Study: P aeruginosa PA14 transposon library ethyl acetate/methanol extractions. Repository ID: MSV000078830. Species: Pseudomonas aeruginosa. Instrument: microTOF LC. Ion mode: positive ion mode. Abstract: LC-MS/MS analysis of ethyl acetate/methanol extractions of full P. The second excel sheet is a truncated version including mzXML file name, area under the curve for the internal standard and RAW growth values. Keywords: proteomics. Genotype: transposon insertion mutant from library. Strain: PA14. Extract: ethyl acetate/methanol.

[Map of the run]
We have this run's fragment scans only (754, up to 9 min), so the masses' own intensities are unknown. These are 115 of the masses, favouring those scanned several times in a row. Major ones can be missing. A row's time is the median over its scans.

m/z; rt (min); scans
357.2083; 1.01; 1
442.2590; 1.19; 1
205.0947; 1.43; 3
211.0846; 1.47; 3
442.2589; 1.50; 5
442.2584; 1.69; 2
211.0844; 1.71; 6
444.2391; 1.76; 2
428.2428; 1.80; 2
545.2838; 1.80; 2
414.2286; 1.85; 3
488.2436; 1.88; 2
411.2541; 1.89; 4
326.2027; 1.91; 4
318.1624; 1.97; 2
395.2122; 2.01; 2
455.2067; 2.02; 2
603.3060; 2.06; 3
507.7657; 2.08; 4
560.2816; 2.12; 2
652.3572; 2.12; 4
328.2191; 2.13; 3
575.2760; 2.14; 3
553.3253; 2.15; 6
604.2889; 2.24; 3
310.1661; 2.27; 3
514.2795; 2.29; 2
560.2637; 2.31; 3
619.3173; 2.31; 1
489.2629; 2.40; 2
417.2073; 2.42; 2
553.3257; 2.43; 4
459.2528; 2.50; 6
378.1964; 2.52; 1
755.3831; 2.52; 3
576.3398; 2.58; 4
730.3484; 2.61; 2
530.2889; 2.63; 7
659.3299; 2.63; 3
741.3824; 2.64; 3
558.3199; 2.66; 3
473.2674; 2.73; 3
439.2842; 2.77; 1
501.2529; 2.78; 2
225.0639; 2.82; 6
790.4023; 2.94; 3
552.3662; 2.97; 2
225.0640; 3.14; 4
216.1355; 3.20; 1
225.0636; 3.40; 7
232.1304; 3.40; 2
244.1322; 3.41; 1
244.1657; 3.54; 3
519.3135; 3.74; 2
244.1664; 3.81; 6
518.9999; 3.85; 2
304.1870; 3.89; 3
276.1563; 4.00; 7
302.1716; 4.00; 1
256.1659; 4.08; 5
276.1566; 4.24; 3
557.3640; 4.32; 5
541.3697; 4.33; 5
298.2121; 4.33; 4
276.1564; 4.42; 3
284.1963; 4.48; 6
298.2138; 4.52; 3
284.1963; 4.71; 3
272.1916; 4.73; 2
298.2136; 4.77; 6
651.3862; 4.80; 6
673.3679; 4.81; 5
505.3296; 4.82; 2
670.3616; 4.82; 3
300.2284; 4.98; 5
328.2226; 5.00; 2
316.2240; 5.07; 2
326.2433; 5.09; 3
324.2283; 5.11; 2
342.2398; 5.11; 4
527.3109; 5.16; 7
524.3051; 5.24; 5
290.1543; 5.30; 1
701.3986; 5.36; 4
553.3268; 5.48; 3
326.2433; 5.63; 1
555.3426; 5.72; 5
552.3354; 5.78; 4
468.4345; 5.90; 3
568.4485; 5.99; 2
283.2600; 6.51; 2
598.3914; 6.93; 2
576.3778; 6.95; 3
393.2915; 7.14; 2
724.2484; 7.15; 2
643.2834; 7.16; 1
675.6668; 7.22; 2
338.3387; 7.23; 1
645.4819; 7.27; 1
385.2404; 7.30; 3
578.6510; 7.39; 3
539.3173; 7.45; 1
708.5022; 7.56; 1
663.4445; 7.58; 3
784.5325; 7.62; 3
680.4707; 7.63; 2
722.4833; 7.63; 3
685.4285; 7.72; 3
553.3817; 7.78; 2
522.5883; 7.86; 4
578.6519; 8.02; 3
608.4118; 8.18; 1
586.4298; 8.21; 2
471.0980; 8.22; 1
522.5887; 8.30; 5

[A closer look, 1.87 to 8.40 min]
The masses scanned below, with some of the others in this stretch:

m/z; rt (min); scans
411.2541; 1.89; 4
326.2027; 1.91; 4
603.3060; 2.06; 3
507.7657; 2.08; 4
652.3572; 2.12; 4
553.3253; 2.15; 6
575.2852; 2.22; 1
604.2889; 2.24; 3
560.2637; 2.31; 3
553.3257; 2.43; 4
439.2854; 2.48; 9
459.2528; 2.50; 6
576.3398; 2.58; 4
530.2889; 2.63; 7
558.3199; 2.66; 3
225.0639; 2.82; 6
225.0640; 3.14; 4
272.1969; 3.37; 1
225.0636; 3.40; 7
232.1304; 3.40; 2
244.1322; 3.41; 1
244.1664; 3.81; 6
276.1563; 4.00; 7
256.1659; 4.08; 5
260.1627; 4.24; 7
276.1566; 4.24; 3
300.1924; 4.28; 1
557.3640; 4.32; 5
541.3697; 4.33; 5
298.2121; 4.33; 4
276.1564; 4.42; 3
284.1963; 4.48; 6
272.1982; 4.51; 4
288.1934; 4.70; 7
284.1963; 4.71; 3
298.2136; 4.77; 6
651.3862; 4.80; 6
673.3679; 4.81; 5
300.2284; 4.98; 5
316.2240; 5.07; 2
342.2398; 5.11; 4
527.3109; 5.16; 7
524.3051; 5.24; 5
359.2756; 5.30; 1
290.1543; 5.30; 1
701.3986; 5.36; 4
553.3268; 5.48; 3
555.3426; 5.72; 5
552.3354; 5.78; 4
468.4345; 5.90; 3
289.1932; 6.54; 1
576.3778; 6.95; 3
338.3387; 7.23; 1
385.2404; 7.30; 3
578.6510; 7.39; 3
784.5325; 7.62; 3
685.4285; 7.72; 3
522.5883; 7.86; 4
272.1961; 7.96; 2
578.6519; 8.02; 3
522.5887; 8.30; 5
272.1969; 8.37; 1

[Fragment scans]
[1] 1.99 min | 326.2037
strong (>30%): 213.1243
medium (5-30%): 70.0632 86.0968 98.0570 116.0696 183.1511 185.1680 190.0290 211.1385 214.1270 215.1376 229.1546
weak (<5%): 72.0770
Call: Tentatively Ile-Pro-Pro, CCC(C)C(N)C(=O)N1CCCC1C(=O)N1CCCC1C(=O)O or a related isomer (C16H27N3O4, [M+H]+). Likely class: Polypeptides.
Ranked candidates for C16H27N3O4 [M+H]+: Ile-Pro-Pro, CCC(C)C(N)C(=O)N1CCCC1C(=O)N1CCCC1C(=O)O (0.37); Leu-Pro-Pro, CC(C)CC(N)C(=O)N1CCCC1C(=O)N1CCCC1C(=O)O (0.30); something else (0.33)
Annotated peaks: 86.0968: C5H12N+; 116.0696: C5H10NO2+; 183.1511: C10H19N2O+; 213.1243: C10H17N2O3+; 215.1376: C10H19N2O3+; 229.1546: C11H21N2O3+ loss of C5H7NO

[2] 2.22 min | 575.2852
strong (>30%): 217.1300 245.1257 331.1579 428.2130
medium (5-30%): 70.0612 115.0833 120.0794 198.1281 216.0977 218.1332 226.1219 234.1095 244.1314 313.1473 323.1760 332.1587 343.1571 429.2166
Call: Ion formula probably C27H39N6O8+. This scan alone may not settle the call.
Ranked candidates for C27H38N6O8 [M+H]+: NC(=O)CCC(NC(=O)C1CCCN1C(=O)C1CCCN1C(=O)C(N)Cc1ccccc1)C(=O)NC(CO)C(=O)O (0.41); something else (0.59)
Annotated peaks: 120.0794: C8H10N+; 198.1281: C14H16N+; 216.0977: C8H14N3O4+; 217.1300: C8H17N4O3+; 226.1219: C15H16NO+; 234.1095: C8H16N3O5+

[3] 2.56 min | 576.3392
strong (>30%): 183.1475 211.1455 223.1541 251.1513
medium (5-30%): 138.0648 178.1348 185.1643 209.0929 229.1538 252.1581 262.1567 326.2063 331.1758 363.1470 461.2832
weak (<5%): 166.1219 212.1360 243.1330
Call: Ion formula probably C29H46N5O7+. Another ion of the same compound would help confirm this.
Annotated peaks: 138.0648: C6H8N3O+; 166.1219: C10H16NO+; 178.1348: C10H16N3+; 185.1643: C10H21N2O+; 209.0929: C10H13N2O3+; 211.1455: C11H19N2O2+; 212.1360: C5H18N5O4+; 229.1538: C11H21N2O3+; 243.1330: C11H19N2O4+; 363.1470: C19H23O7+

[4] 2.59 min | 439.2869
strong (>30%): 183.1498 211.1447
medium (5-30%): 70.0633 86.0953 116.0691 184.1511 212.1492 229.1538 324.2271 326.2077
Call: Likely formula C22H38N4O5 ([M+H]+, ion C22H39N4O5+).
Ranked candidates for C22H38N4O5 [M+H]+: CC(C)CC(N)C(=O)N1CCCC1C(=O)NC(CC(C)C)C(=O)N1CCCC1C(=O)O (in silico) (0.07); CCC(C)C(N)C(=O)N1CCCC1C(=O)NC(CC(C)C)C(=O)N1CCCC1C(=O)O (in silico) (0.04); CCC(C)C(NC(=O)C1CCCN1C(=O)C(N)CC(C)C)C(=O)N1CCCC1C(=O)O (in silico) (0.03); something else (0.86)
Annotated peaks: 70.0633: C4H8N+; 86.0953: C5H12N+; 183.1498: C10H19N2O+; 211.1447: C11H19N2O2+; 229.1538: C11H21N2O3+; 324.2271: C17H30N3O3+

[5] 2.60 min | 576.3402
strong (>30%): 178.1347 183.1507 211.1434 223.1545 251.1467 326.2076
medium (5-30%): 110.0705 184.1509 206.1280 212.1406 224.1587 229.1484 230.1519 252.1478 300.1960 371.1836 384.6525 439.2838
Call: The ion is C29H46N5O7+. Another ion of the same compound would help confirm this.
Annotated peaks: 110.0705: C5H8N3+; 178.1347: C10H16N3+; 183.1507: C10H19N2O+; 206.1280: C11H16N3O+; 211.1434: C11H19N2O2+; 212.1406: C10H18N3O2+; 251.1467: C11H23O6+; 300.1960: C19H26NO2+

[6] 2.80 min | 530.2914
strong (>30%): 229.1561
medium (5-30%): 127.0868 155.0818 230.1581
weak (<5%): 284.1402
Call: Likely formula C27H39N5O6 ([M+H]+, ion C27H40N5O6+). Likely class: Polypeptides.
Ranked candidates for C27H39N5O6 [M+H]+: CCC(C)C(NC(=O)C1CCCN1C(=O)C(Cc1ccccc1)NC(=O)C1CCCN1C(=O)CN)C(=O)O (0.49); CC(C)CC(NC(=O)C1CCCN1C(=O)C(Cc1ccccc1)NC(=O)C1CCCN1C(=O)CN)C(=O)O (0.21); something else (0.30)
Annotated peaks: 127.0868: C6H11N2O+; 155.0818: C7H11N2O2+

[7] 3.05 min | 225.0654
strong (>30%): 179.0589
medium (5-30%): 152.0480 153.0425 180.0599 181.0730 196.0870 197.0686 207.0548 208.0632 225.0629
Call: Best structure, with high confidence: phenazine-1-carboxylic acid, O=C(O)c1cccc2nc3ccccc3nc12 (C13H8N2O2, [M+H]+). Likely class: Diazanaphthalenes.
Ranked candidates for C13H8N2O2 [M+H]+: phenazine-1-carboxylic acid, O=C(O)c1cccc2nc3ccccc3nc12 (0.93); something else (0.07)
Annotated peaks: 152.0480: C11H6N+ loss of C2H3NO2; 179.0589: C12H7N2+ loss of CH2O2; 197.0686: C12H9N2O+ loss of CO; 207.0548: C13H7N2O+ loss of H2O

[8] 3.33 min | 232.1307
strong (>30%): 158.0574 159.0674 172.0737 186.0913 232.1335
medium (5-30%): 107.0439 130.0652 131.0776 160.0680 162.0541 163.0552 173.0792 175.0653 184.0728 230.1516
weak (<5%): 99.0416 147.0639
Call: [M+H]+ of C14H17NO2; best candidate, uncertain: 1-hydroxy-2-pentylquinolin-4-one, CCCCCc1cc(=O)c2ccccc2n1O. Likely class: Quinolines and derivatives.
Ranked candidates for C14H17NO2 [M+H]+: 1-hydroxy-2-pentylquinolin-4-one, CCCCCc1cc(=O)c2ccccc2n1O (0.57); something else (0.43)
Annotated peaks: 130.0652: C9H8N+; 162.0541: C9H8NO2+ loss of C5H10; 172.0737: C11H10NO+ loss of C3H8O; 186.0913: C12H12NO+ loss of C2H6O; 232.1335: C14H18NO2+ (precursor)

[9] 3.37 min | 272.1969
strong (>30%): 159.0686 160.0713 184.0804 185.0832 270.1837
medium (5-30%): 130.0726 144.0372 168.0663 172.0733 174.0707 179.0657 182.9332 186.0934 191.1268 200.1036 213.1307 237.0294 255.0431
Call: Probably not a sample metabolite as such: magnesium adduct ion, MgC13H27N3Na+. This scan alone may not settle the call.

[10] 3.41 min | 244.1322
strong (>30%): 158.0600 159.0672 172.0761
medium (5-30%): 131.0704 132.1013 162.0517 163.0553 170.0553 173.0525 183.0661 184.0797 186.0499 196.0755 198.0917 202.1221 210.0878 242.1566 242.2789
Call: Likely formula C15H17NO2 ([M+H]+, ion C15H18NO2+).
Annotated peaks: 158.0600: C10H8NO+ loss of C5H10O; 172.0761: C11H10NO+ loss of C4H8O; 196.0755: C13H10NO+; 198.0917: C13H12NO+ loss of C2H6O; 202.1221: C13H16NO+ loss of C2H2O

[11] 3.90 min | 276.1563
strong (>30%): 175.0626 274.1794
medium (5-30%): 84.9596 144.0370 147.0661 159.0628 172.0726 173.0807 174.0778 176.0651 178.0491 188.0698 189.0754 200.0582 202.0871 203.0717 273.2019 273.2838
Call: The ion is C16H22NO3+. Likely class: Quinolines and derivatives.
Annotated peaks: 178.0491: C9H8NO3+ loss of C7H14; 188.0698: C11H10NO2+ loss of C5H12O; 202.0871: C12H12NO2+ loss of C4H10O; 203.0717: C12H11O3+ loss of C4H11N

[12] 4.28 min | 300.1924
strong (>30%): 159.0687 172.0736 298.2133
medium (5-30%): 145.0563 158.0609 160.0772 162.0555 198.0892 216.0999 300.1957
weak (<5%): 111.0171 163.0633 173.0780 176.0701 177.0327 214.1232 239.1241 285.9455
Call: Likely formula C19H25NO2 ([M+H]+, ion C19H26NO2+). Much of the strong signal is not assigned to this ion.

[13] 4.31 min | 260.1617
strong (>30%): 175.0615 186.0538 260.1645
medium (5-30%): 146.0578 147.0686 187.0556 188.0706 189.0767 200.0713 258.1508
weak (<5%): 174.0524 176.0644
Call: Likely formula C16H21NO2 ([M+H]+, ion C16H22NO2+).
Ranked candidates for C16H21NO2 [M+H]+: 2-heptyl-3-hydroxy-4(1H)-Quinolone, CCCCCCCc1nc2ccccc2c(O)c1O (0.18); something else (0.82)
Annotated peaks: 188.0706: C11H10NO2+ loss of C5H12; 260.1645: C16H22NO2+ (precursor)

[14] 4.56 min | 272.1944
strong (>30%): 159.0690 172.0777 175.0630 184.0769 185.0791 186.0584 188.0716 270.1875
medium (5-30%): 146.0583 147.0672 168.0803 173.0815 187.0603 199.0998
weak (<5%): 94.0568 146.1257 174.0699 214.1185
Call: Probably not a sample metabolite as such: magnesium adduct ion, MgC13H27N3Na+.

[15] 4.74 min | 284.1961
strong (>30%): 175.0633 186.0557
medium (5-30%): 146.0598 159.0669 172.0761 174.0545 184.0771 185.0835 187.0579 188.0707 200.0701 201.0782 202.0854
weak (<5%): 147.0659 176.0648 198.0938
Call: Probably not a sample metabolite as such: calcium adduct ion, CaC13H30N3O+.

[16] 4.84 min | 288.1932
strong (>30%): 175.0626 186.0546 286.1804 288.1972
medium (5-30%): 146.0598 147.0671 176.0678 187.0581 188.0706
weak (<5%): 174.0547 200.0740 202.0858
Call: Ion formula probably C18H26NO2+.
Annotated peaks: 146.0598: C9H8NO+; 174.0547: C10H8NO2+; 188.0706: C11H10NO2+; 202.0858: C12H12NO2+ loss of C6H14; 288.1972: C18H26NO2+ (precursor)

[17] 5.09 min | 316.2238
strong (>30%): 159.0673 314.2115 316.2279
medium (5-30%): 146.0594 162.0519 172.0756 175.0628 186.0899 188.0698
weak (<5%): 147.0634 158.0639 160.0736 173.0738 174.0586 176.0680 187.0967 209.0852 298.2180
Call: Likely formula C20H29NO2 ([M+H]+, ion C20H30NO2+). Likely class: Quinolines and derivatives.
Ranked candidates for C20H29NO2 [M+H]+: 1-hydroxy-2-undecylquinolin-4-one, CCCCCCCCCCCc1cc(=O)c2ccccc2n1O (0.50); 3-hydroxy-2-undecyl-1H-quinolin-4-one, CCCCCCCCCCCc1[nH]c2ccccc2c(=O)c1O (0.07); 2-decyl-1-hydroxy-3-methylquinolin-4-one, CCCCCCCCCCc1c(C)c(=O)c2ccccc2n1O (0.04); something else (0.39)
Annotated peaks: 146.0594: C9H8NO+; 172.0756: C11H10NO+; 186.0899: C12H12NO+; 188.0698: C11H10NO2+; 298.2180: C20H28NO+ loss of H2O; 316.2279: C20H30NO2+ (precursor)

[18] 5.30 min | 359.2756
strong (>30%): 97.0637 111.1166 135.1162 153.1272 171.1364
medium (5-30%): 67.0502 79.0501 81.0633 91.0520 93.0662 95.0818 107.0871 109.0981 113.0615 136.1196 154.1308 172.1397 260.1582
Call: Ion formula probably C20H39O5+.
Annotated peaks: 97.0637: C6H9O+; 107.0871: C8H11+; 111.1166: C8H15+; 113.0615: C6H9O2+; 135.1162: C10H15+; 153.1272: C10H17O+; 171.1364: C10H19O2+

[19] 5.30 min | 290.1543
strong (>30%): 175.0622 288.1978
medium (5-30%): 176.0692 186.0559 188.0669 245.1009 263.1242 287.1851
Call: Probably not a sample metabolite as such: calcium adduct ion, CaC13H29NOCl+.

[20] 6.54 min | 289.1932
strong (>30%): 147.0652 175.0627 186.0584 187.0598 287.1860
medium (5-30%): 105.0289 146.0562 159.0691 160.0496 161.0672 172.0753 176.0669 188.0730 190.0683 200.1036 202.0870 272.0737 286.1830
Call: Ion formula probably C17H25N2O2+. This scan alone may not settle the call.

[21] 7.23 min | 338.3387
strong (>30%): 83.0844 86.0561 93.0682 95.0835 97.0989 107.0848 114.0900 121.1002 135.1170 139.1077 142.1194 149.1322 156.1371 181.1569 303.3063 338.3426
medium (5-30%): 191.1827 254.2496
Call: Likely the lipid FA 22:1 amide (C22H43NO, [M+H]+).
Annotated peaks: 83.0844: C6H11+; 93.0682: C7H9+; 107.0848: C8H11+; 114.0900: C6H12NO+; 121.1002: C9H13+; 135.1170: C10H15+; 149.1322: C11H17+; 156.1371: C9H18NO+; 181.1569: C12H21O+; 254.2496: C16H32NO+ loss of C6H12; 303.3063: C22H39+ loss of H2O + NH3; 338.3426: C22H44NO+ (precursor)

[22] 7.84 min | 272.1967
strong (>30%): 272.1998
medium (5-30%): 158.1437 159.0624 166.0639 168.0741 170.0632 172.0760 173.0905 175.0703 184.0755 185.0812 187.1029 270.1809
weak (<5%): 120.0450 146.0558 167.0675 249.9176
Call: Probably not a sample metabolite as such: magnesium adduct ion, MgC13H27N3Na+. This scan alone may not settle the call.

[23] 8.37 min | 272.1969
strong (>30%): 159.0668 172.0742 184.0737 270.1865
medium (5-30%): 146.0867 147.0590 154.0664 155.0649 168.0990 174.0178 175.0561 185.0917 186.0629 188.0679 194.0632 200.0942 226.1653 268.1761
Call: Probably not a sample metabolite as such: magnesium adduct ion, MgC13H27N3Na+. This scan alone may not settle the call.

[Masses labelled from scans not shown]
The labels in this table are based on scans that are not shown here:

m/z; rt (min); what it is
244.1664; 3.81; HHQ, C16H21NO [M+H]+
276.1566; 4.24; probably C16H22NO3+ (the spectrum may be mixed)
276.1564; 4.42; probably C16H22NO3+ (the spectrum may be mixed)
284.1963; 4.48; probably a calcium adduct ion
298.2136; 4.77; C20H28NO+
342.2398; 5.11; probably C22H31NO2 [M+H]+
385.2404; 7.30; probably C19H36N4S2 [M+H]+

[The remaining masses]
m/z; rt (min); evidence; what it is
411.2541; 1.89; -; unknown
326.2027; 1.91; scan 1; tentatively Ile-Pro-Pro or an isomer, C16H27N3O4 [M+H]+
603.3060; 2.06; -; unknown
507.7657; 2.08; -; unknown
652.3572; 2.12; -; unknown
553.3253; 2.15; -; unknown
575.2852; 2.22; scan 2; tentatively C27H39N6O8+
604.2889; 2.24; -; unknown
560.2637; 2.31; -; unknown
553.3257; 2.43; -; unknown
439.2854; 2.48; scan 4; probably C22H38N4O5 [M+H]+
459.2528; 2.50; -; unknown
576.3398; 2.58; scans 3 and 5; tentatively C29H46N5O7+
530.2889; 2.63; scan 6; probably C27H39N5O6 [M+H]+
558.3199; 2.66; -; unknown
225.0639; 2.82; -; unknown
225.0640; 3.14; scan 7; phenazine-1-carboxylic acid, C13H8N2O2 [M+H]+
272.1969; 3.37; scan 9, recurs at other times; probably a magnesium adduct ion (perhaps background, or a peak's tail)
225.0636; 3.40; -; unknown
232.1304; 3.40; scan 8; tentatively 1-hydroxy-2-pentylquinolin-4-one, C14H17NO2 [M+H]+
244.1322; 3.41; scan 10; probably C15H17NO2 [M+H]+
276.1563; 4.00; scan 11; C16H22NO3+
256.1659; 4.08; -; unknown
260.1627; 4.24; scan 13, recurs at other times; probably C16H21NO2 [M+H]+ (perhaps background, or a peak's tail)
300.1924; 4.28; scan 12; probably C19H25NO2 [M+H]+ (the spectrum may be mixed)
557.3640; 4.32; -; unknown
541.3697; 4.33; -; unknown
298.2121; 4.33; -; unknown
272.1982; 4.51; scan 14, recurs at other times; probably a magnesium adduct ion (perhaps background, or a peak's tail)
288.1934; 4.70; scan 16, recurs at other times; tentatively C18H26NO2+ (perhaps background, or a peak's tail)
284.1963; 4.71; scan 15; probably a calcium adduct ion
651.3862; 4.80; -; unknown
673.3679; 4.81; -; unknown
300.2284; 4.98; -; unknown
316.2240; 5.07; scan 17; probably C20H29NO2 [M+H]+
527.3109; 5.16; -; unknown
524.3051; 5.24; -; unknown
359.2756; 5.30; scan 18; tentatively C20H39O5+
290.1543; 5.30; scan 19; probably a calcium adduct ion
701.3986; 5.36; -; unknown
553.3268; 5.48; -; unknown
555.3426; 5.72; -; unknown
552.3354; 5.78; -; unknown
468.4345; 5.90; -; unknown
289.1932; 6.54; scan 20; tentatively C17H25N2O2+
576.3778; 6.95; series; probably a PEG-type polymer or detergent, in a series with steps of C2H4O
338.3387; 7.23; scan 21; likely FA 22:1 amide, C22H43NO [M+H]+, usually a lab contaminant
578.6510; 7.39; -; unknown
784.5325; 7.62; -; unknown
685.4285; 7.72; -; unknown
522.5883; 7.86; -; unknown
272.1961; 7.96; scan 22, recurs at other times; probably a magnesium adduct ion (perhaps background, or a peak's tail)
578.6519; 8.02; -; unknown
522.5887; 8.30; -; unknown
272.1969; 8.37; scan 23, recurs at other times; probably a magnesium adduct ion (perhaps background, or a peak's tail)